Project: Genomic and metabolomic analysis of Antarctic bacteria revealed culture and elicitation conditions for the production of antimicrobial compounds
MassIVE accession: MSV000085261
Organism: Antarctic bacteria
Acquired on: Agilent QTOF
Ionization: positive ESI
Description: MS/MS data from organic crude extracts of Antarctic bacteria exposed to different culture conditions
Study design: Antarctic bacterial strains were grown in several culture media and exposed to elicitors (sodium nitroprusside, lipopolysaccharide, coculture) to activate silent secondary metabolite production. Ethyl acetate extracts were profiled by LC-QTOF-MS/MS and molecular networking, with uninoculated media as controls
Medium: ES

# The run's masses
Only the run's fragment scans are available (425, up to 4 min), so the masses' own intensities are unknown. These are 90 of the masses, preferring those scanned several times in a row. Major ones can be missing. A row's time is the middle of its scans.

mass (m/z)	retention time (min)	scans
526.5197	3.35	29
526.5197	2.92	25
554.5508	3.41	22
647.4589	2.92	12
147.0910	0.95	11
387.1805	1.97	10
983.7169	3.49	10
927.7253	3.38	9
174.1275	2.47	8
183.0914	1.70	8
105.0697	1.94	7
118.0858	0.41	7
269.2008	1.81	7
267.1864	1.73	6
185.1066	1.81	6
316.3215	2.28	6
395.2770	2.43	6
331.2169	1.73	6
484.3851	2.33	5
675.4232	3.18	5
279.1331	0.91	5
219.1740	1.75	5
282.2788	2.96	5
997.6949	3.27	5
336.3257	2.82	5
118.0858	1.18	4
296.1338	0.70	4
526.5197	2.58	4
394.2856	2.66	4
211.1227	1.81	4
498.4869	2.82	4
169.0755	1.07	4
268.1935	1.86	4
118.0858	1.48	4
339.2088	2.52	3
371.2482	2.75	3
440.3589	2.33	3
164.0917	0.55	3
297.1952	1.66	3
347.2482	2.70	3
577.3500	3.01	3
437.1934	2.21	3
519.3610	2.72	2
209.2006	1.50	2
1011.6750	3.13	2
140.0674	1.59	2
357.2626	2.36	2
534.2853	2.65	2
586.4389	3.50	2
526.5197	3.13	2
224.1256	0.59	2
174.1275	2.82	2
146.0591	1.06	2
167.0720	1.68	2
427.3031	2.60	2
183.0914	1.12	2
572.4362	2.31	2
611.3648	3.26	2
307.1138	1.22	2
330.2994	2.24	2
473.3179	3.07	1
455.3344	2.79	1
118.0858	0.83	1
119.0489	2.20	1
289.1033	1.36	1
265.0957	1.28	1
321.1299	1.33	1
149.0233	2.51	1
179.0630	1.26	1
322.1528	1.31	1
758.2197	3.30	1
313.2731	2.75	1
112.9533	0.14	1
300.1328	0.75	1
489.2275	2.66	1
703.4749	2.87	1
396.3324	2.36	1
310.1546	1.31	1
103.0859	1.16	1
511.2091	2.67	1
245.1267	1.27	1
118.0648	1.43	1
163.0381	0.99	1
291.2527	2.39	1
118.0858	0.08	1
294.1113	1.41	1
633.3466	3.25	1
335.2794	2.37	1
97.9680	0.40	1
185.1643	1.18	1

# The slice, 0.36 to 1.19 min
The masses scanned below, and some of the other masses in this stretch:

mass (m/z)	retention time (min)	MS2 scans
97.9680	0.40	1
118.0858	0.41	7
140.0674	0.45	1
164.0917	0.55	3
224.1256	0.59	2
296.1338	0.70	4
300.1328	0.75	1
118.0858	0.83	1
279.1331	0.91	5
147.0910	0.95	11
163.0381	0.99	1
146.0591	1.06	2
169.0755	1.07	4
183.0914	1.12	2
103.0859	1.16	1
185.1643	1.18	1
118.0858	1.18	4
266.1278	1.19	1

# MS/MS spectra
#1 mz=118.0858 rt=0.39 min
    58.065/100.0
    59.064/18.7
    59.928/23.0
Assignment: Composition C5H12NO2+; not identified further. (p = 0.99).
Peak formulas, by exact mass:
58.065 C3H8N+

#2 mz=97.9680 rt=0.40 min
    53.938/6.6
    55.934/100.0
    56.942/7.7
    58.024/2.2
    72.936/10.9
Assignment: Reads as inorganic or metal-containing ion. (p = 0.80)

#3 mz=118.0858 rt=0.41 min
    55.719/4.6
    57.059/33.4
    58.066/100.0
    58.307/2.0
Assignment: Composition C5H12NO2+; not identified further. A better scan would help confirm this. (p = 0.96).
Peak formulas, by exact mass:
58.066 C3H8N+

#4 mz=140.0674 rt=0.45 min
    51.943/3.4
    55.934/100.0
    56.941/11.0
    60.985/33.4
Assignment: Composition C5H11NNaO2+; not identified further. This ion alone may not settle the call. Much of the strong signal is not assigned to this ion.

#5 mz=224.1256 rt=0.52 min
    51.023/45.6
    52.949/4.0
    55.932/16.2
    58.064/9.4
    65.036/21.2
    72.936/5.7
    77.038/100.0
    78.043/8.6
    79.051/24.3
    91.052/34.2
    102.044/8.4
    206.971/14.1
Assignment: Composition C12H18NO3+; not identified further. A better scan would help confirm this. (p = 0.96).
Peak formulas, by exact mass:
51.023 C4H3+
58.064 C3H8N+
77.038 C6H5+

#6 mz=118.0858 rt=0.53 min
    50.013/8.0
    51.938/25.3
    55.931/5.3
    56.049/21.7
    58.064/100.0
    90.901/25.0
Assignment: Composition C5H12NO2+; not identified further. A better scan would help confirm this. (p = 0.98).
Peak formulas, by exact mass:
56.049 C3H6N+
58.064 C3H8N+

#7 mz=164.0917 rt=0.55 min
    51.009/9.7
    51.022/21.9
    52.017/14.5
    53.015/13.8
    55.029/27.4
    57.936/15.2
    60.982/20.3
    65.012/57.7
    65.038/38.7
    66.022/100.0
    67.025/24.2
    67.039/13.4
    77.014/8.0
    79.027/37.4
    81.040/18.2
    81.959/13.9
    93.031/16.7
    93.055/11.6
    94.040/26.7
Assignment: C7H10N5+; most likely C7H9N5 as [M+H]+. No structure assigned. (p = 0.87).
Peak formulas, by exact mass:
51.022 C4H3+
52.017 C3H2N+
53.015 C2HN2+
55.029 C2H3N2+
65.012 C3HN2+
77.014 C4HN2+
94.040 C4H4N3+
Ranked candidates for C7H9N5 [M+H]+:
6-dimethylaminopurine, CN(C)c1ncnc2nc[nH]c12: 0.26
9H-Purin-6-amine, N,9-dimethyl-, CNc1ncnc2c1ncn2C: 0.03
other: 0.71

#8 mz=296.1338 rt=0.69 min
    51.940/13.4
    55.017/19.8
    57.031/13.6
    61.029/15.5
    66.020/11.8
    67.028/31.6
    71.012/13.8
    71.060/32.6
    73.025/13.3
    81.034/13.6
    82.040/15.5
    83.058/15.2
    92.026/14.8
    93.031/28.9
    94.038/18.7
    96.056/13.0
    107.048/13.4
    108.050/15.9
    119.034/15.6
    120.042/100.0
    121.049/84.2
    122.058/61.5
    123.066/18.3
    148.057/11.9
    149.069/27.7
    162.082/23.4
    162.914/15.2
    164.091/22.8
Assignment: [M+H]+ of C12H17N5O4; probably N6,N6-Dimethyladenosine, CN(C)c1ncnc2c1ncn2C1OC(CO)C(O)C1O or a near isomer. (p = 0.88).
Peak formulas, by exact mass:
55.017 C3H3O+
61.029 C2H5O2+
67.028 C3H3N2+
71.012 C3H3O2+
71.060 C3H7N2+
81.034 C5H5O+
82.040 C3H4N3+
94.038 C4H4N3+
96.056 C4H6N3+
107.048 C7H7O+
149.069 C8H9N2O+
Ranked candidates for C12H17N5O4 [M+H]+:
N6,N6-Dimethyladenosine, CN(C)c1ncnc2c1ncn2C1OC(CO)C(O)C1O: 0.31
other: 0.69

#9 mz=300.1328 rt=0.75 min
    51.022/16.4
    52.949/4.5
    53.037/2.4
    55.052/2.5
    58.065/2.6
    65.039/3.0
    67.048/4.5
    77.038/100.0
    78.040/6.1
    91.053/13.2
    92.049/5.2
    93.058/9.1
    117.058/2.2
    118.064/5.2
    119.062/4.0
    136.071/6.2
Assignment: C16H18N3O3+; most likely C16H17N3O3 as [M+H]+. No structure assigned. (p = 0.77).
Peak formulas, by exact mass:
51.022 C4H3+
77.038 C6H5+
91.053 C7H7+
92.049 C6H6N+
118.064 C8H8N+
136.071 C3H10N3O3+

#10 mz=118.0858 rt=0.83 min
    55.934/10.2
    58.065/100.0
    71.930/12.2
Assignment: Composition C5H12NO2+; not identified further. (p = 0.97). Likely class: Carboxylic acids and derivatives.
Peak formulas, by exact mass:
58.065 C3H8N+

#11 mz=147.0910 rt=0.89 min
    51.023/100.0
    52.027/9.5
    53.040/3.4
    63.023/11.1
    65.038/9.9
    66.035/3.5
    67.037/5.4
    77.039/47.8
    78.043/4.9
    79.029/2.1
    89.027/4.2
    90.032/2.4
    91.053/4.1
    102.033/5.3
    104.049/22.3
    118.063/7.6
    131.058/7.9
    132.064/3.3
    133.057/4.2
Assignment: Likely Dimethylbenzimidazole, Cc1cc2nc[nH]c2cc1C (C9H10N2, [M+H]+). (p = 0.72).
Peak formulas, by exact mass:
51.023 C4H3+
63.023 C5H3+
65.038 C5H5+
77.039 C6H5+ phenyl
91.053 C7H7+
102.033 C7H4N+
104.049 C7H6N+
118.063 C8H8N+
Ranked candidates for C9H10N2 [M+H]+:
Dimethylbenzimidazole, Cc1cc2nc[nH]c2cc1C: 0.72
other: 0.28

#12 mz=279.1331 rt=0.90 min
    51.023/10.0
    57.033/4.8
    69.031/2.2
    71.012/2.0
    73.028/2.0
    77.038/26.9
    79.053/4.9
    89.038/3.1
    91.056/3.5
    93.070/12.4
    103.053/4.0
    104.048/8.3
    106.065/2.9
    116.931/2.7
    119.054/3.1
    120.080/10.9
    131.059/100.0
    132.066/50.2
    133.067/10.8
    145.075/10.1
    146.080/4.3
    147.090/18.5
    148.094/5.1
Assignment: Likely alpha-ribazole, Cc1cc2ncn(C3OC(CO)C(O)C3O)c2cc1C (C14H18N2O4, [M+H]+). (p = 0.77). Likely class: Nucleoside and nucleotide analogues.
Peak formulas, by exact mass:
51.023 C4H3+
57.033 C3H5O+
77.038 C6H5+ phenyl
79.053 C6H7+
93.070 C7H9+
103.053 C8H7+
104.048 C7H6N+
120.080 C8H10N+
131.059 C8H7N2+
132.066 C5H10NO3+
145.075 C9H9N2+ (piece *n1cnc2cc(C)c(C)cc21)
147.090 C9H11N2+ (piece *n1cnc2cc(C)c(C)cc21)
Ranked candidates for C14H18N2O4 [M+H]+:
alpha-ribazole, Cc1cc2ncn(C3OC(CO)C(O)C3O)c2cc1C: 0.77
2-(5,6-dimethylbenzimidazol-1-yl)oxane-3,4,5-triol, Cc1cc2ncn(C3OCC(O)C(O)C3O)c2cc1C: 0.04
other: 0.19

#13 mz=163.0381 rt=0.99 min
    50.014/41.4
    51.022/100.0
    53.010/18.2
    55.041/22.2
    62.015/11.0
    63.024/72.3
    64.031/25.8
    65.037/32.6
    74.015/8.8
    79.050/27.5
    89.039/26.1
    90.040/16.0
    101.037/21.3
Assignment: Tentative composition C9H7O3+. (p = 0.83).
Peak formulas, by exact mass:
51.022 C4H3+
63.024 C5H3+
65.037 C5H5+
89.039 C7H5+

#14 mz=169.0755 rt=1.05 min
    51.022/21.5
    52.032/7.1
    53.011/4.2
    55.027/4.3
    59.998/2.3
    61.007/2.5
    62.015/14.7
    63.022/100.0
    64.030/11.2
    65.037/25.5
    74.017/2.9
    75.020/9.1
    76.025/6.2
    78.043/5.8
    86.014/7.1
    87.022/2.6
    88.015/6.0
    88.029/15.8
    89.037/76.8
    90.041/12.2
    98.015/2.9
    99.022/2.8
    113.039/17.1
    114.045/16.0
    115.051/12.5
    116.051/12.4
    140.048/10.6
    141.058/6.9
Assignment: [M+H]+ of C11H8N2; best candidate, uncertain: Norharman, c1ccc2c(c1)[nH]c1cnccc12. (p = 0.53).
Peak formulas, by exact mass:
51.022 C4H3+
63.022 C5H3+
65.037 C5H5+
89.037 C7H5+
113.039 C9H5+
140.048 C10H6N+
Ranked candidates for C11H8N2 [M+H]+:
Norharman, c1ccc2c(c1)[nH]c1cnccc12: 0.53
C1=Cc2c[nH]c3cccc(c23)C=N1: 0.04
other: 0.43

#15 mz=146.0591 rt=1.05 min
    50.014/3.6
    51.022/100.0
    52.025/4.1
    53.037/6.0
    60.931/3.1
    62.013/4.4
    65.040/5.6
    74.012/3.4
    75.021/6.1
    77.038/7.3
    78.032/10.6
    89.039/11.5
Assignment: Composition C9H8NO+; not identified further. (p = 1.00).
Peak formulas, by exact mass:
51.022 C4H3+
53.037 C4H5+
65.040 C5H5+
77.038 C6H5+
78.032 C5H4N+
89.039 C7H5+

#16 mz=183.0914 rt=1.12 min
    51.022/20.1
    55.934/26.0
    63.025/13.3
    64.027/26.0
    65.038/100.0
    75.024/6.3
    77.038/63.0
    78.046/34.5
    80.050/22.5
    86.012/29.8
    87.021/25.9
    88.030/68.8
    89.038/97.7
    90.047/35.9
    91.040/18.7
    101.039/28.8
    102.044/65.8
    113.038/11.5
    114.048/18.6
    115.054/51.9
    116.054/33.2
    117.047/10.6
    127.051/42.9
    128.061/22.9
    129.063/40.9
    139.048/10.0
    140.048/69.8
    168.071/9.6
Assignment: [M+H]+ of C12H10N2; best candidate, uncertain: Harman, Cc1nccc2c1[nH]c1ccccc12. (p = 0.51).
Peak formulas, by exact mass:
51.022 C4H3+
65.038 C5H5+
77.038 C6H5+
80.050 C5H6N+
89.038 C7H5+
101.039 C8H5+
113.038 C9H5+
115.054 C9H7+
140.048 C10H6N+
Ranked candidates for C12H10N2 [M+H]+:
Harman, Cc1nccc2c1[nH]c1ccccc12: 0.51
Marinoquinoline A, Cc1nc2ccccc2c2cc[nH]c12: 0.03
other: 0.46

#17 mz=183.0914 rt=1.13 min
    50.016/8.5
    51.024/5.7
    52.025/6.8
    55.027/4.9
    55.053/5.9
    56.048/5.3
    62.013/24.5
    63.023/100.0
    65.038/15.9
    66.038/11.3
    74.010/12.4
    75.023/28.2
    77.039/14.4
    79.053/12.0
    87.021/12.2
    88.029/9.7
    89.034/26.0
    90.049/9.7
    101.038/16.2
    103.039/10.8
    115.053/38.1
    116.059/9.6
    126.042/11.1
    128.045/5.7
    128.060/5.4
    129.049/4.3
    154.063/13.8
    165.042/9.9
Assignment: [M+H]+ of C12H10N2; best candidate, uncertain: Harman, Cc1nccc2c1[nH]c1ccccc12. (p = 0.50).
Peak formulas, by exact mass:
51.024 C4H3+
55.027 C2H3N2+
55.053 C4H7+
63.023 C5H3+
65.038 C5H5+
77.039 C6H5+
79.053 C6H7+
101.038 C8H5+
115.053 C9H7+
Ranked candidates for C12H10N2 [M+H]+:
Harman, Cc1nccc2c1[nH]c1ccccc12: 0.50
Marinoquinoline A, Cc1nc2ccccc2c2cc[nH]c12: 0.03
other: 0.47

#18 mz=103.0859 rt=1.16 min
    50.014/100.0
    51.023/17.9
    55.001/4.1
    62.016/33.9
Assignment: C4H11N2O+; most likely C4H10N2O as [M+H]+. No structure assigned. (p = 0.74).
Peak formulas, by exact mass:
51.023 C4H3+

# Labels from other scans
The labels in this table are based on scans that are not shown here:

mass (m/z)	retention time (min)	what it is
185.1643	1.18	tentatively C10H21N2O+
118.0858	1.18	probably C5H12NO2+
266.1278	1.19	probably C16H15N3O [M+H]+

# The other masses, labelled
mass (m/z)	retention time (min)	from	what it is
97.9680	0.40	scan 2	probably an inorganic or metal-containing ion
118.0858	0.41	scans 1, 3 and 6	C5H12NO2+
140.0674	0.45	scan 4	probably C5H11NNaO2+ (the spectrum may be mixed)
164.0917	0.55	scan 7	probably C7H9N5 [M+H]+
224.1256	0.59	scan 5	probably C12H18NO3+
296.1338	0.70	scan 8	likely N6,N6-Dimethyladenosine or an isomer, C12H17N5O4 [M+H]+
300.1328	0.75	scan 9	probably C16H17N3O3 [M+H]+
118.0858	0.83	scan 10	C5H12NO2+
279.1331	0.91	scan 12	likely alpha-ribazole, C14H18N2O4 [M+H]+
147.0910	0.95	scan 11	likely Dimethylbenzimidazole, C9H10N2 [M+H]+
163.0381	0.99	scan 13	tentatively C9H7O3+
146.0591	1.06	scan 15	C9H8NO+
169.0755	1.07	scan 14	tentatively Norharman, C11H8N2 [M+H]+
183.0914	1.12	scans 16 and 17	tentatively Harman, C12H10N2 [M+H]+
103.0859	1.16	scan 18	probably C4H10N2O [M+H]+